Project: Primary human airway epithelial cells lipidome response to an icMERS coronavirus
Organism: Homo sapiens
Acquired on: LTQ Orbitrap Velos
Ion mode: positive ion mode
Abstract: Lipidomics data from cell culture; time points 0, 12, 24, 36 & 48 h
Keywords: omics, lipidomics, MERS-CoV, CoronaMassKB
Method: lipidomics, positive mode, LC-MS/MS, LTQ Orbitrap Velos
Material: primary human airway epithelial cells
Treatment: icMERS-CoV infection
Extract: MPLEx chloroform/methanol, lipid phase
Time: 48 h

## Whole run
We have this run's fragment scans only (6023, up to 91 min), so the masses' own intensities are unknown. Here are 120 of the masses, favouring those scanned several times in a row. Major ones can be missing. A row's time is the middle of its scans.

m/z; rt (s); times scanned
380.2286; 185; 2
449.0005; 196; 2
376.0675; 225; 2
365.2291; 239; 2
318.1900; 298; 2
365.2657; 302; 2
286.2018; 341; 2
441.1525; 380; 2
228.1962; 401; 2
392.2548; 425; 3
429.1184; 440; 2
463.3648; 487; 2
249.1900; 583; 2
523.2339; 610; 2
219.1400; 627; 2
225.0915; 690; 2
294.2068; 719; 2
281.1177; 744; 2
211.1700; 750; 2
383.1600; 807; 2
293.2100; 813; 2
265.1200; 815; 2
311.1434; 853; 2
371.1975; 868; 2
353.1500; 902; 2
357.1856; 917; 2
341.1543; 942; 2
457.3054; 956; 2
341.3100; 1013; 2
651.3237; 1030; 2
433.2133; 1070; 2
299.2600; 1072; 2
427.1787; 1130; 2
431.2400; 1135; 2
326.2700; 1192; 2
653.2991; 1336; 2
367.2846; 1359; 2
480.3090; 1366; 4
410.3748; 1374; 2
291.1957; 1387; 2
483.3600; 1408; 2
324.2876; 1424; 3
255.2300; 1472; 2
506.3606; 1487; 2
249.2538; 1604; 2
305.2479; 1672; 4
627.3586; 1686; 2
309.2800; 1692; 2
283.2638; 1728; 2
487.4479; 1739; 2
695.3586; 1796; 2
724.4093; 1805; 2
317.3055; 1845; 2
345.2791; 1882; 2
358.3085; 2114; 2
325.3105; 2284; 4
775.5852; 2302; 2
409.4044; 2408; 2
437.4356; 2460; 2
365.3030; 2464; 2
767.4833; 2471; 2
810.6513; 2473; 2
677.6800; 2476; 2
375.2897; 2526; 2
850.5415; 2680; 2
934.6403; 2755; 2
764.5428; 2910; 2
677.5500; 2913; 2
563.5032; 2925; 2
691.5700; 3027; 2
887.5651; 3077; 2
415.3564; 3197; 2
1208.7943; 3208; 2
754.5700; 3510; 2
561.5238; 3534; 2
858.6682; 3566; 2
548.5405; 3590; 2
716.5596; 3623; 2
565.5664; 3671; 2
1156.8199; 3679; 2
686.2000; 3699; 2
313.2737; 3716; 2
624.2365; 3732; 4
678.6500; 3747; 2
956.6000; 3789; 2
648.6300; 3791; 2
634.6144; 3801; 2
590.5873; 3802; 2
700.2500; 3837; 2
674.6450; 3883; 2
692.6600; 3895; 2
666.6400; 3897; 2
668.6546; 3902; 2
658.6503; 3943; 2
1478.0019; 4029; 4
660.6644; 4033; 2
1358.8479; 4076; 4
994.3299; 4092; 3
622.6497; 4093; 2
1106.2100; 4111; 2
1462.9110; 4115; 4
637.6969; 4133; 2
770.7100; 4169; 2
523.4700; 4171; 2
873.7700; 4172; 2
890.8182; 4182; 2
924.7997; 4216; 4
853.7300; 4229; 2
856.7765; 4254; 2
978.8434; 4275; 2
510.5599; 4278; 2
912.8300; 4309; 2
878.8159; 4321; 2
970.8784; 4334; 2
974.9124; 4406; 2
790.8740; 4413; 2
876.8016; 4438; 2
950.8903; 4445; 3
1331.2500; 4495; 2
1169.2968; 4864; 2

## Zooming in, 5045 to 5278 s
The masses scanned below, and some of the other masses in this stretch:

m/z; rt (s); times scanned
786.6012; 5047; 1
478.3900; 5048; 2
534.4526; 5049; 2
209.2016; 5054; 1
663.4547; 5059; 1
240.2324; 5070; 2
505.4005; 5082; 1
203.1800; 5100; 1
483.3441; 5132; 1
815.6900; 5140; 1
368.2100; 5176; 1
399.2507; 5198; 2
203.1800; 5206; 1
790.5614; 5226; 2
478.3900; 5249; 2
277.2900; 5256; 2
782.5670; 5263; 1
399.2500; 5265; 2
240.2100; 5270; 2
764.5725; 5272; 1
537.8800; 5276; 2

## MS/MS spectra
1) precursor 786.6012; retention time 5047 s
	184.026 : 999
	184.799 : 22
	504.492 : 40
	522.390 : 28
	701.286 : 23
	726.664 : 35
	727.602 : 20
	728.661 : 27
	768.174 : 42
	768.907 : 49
Best ion formula, uncertain: C44H85NO8P+. A better scan would help confirm this. Some main peaks are unassigned, so the spectrum may be mixed.

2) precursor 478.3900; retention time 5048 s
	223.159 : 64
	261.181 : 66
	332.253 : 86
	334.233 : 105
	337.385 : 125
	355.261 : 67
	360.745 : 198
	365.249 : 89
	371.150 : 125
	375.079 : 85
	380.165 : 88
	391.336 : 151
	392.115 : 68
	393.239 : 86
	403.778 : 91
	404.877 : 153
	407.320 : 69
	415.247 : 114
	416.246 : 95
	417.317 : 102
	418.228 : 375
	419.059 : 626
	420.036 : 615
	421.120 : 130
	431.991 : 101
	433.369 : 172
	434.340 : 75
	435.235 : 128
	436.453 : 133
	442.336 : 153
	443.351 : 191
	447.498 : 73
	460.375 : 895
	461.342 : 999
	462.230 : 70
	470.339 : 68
Best ion formula, uncertain: C29H52NO4+. Some main peaks are unassigned, so the spectrum may be mixed.

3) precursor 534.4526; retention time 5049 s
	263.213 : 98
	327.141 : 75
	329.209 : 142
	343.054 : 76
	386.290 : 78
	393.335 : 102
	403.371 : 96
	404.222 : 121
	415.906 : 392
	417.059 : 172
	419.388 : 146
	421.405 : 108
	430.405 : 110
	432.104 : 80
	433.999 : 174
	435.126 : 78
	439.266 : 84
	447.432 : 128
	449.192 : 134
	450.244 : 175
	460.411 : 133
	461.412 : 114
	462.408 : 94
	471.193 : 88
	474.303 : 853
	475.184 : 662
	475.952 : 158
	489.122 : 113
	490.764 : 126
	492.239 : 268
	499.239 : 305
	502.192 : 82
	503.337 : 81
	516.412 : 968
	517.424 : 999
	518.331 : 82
Best ion formula, uncertain: C33H60NO4+.

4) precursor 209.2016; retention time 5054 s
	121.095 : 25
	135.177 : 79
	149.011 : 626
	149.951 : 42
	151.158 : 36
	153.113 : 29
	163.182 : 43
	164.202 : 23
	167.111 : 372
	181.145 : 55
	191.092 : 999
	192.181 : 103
Best ion formula, uncertain: C13H25N2+. A better scan would help confirm this. Some main peaks are unassigned, so the spectrum may be mixed.

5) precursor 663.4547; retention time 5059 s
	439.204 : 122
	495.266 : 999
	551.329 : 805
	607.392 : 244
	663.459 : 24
[M+H]+ of C42H63O4P, probably Tris(2,4-di-tert-butylphenyl)phosphate, CC(C)(C)c1ccc(OP(=O)(Oc2ccc(C(C)(C)C)cc2C(C)(C)C)Oc2ccc(C(C)(C)C)cc2C(C)(C)C)c(C(C)(C)C)c1. Estimated probability 0.80.
Candidates for C42H63O4P [M+H]+, with the chance of each: Tris(2,4-di-tert-butylphenyl)phosphate, CC(C)(C)c1ccc(OP(=O)(Oc2ccc(C(C)(C)C)cc2C(C)(C)C)Oc2ccc(C(C)(C)C)cc2C(C)(C)C)c(C(C)(C)C)c1 80%; tris(3,5-ditert-butylphenyl) phosphate, CC(C)(C)c1cc(OP(=O)(Oc2cc(C(C)(C)C)cc(C(C)(C)C)c2)Oc2cc(C(C)(C)C)cc(C(C)(C)C)c2)cc(C(C)(C)C)c1 4%; not listed 16%
Peak formulas, by exact mass: m/z 439.204 C26H32O4P+; m/z 495.266 C30H40O4P+; m/z 551.329 C34H48O4P+; m/z 607.392 C38H56O4P+; m/z 663.459 precursor

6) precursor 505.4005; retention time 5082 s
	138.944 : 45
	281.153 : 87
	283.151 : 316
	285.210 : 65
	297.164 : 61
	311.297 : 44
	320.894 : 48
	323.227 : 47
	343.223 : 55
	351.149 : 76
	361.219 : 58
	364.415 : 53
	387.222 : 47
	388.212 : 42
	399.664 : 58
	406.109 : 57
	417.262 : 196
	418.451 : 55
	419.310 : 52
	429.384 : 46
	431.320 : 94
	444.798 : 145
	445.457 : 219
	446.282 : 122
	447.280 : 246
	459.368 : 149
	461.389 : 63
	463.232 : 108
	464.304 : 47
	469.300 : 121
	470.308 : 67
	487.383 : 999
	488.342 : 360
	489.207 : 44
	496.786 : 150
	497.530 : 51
Best ion formula, uncertain: C30H53N2O4+.

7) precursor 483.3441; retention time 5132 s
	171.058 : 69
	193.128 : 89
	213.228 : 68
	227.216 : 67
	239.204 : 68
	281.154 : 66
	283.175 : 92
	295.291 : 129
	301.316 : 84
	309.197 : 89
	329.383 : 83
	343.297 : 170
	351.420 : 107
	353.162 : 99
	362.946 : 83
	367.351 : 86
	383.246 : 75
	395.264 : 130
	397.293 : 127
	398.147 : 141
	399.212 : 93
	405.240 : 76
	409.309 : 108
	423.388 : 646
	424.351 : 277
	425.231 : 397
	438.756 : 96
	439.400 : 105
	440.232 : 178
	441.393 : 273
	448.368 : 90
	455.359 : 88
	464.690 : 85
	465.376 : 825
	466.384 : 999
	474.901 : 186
Best ion formula, uncertain: C29H48NaO4+. This ion alone may not settle the call.

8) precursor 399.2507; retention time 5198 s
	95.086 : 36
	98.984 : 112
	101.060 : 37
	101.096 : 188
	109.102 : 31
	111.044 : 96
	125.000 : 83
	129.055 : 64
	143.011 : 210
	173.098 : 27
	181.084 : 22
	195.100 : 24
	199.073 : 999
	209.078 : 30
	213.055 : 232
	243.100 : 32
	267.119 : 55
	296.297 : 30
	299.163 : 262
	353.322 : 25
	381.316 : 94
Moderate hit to Tri(butoxyethyl)phosphate, CCCCOCCOP(=O)(OCCOCCCC)OCCOCCCC; C18H39O7P as [M+H]+. The formula is firmer than the structure.
Peak formulas, by exact mass: m/z 98.984 H4O4P+; m/z 101.096 C6H13O+; m/z 125.000 C2H6O4P+; m/z 143.011 C2H8O5P+; m/z 199.073 C6H16O5P+; m/z 243.100 C8H20O6P+; m/z 299.163 C12H28O6P+

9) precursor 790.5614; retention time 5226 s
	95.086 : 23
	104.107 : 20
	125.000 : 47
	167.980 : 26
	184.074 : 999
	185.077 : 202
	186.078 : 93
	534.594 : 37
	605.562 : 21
Likely formula C42H80NO10P ([M+H]+, ion C42H81NO10P+). Estimated probability 0.92.
Peak formulas, by exact mass: m/z 125.000 C2H6O4P+; m/z 184.074 C5H15NO4P+

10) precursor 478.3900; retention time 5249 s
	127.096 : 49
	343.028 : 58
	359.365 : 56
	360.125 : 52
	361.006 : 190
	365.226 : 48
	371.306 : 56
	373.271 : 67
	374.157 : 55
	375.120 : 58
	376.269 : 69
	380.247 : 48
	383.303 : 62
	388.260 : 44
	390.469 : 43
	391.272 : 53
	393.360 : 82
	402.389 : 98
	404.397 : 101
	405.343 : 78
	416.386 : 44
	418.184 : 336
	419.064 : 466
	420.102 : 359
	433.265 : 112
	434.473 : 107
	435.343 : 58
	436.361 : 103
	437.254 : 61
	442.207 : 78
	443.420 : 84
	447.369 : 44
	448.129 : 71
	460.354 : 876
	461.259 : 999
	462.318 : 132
Best ion formula, uncertain: C29H52NO4+. Some main peaks are unassigned, so the spectrum may be mixed.

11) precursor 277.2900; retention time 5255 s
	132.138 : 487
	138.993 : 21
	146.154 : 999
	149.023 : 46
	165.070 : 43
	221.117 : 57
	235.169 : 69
Not annotated.

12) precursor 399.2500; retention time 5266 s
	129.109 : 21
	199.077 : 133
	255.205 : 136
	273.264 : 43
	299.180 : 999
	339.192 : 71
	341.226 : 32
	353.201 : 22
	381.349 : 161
The ion is C18H40O7P+. A better scan would help confirm this.

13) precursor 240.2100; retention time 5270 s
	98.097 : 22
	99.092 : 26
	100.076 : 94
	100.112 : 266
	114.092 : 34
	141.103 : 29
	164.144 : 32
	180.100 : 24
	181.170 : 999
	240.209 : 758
Unknown.

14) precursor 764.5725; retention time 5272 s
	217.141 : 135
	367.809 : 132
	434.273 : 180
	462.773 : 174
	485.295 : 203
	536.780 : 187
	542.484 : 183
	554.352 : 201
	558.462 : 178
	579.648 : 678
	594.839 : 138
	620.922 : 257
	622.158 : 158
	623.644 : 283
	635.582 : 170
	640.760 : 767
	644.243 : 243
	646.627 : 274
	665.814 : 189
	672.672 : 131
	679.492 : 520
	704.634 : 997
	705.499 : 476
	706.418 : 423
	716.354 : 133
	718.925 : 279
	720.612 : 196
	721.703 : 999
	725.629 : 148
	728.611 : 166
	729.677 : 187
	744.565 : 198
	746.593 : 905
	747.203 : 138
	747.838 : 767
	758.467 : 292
Losses from the precursor: HF to 744.565, C3H9N to 705.499.

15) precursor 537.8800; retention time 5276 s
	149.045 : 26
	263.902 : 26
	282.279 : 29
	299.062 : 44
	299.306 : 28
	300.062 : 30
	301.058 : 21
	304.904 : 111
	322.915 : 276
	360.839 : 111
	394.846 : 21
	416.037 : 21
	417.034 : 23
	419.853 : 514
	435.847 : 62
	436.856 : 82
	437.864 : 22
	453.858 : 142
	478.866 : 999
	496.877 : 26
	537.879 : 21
Reads as inorganic or metal-containing ion. Estimated probability 0.80.

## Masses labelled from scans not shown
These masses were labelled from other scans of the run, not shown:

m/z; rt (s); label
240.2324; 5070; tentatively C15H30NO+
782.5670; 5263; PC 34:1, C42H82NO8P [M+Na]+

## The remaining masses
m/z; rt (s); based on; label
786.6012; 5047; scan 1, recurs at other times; tentatively C44H85NO8P+ (the spectrum may be mixed) (perhaps background, or a peak's tail)
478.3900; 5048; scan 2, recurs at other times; tentatively C29H52NO4+ (the spectrum may be mixed) (perhaps background, or a peak's tail)
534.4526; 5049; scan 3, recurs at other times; tentatively C33H60NO4+ (perhaps background, or a peak's tail)
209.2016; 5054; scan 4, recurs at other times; tentatively C13H25N2+ (the spectrum may be mixed) (perhaps background, or a peak's tail)
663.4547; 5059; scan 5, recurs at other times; likely Tris(2,4-di-tert-butylphenyl)phosphate, C42H63O4P [M+H]+, usually a lab contaminant (perhaps background, or a peak's tail)
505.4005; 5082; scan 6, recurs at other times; tentatively C30H53N2O4+ (perhaps background, or a peak's tail)
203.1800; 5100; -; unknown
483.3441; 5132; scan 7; tentatively C29H48NaO4+
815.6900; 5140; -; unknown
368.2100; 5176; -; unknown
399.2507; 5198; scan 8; tentatively Tri(butoxyethyl)phosphate or an isomer, C18H39O7P [M+H]+, usually a lab contaminant
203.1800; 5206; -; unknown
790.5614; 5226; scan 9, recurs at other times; probably C42H80NO10P [M+H]+ (perhaps background, or a peak's tail)
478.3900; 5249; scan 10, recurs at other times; tentatively C29H52NO4+ (the spectrum may be mixed) (perhaps background, or a peak's tail)
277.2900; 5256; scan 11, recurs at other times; unknown (perhaps background, or a peak's tail)
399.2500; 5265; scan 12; probably C18H40O7P+
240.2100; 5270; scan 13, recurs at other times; unknown (perhaps background, or a peak's tail)
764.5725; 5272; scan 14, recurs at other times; unknown (perhaps background, or a peak's tail)
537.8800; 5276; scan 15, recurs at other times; probably an inorganic or metal-containing ion (perhaps background, or a peak's tail)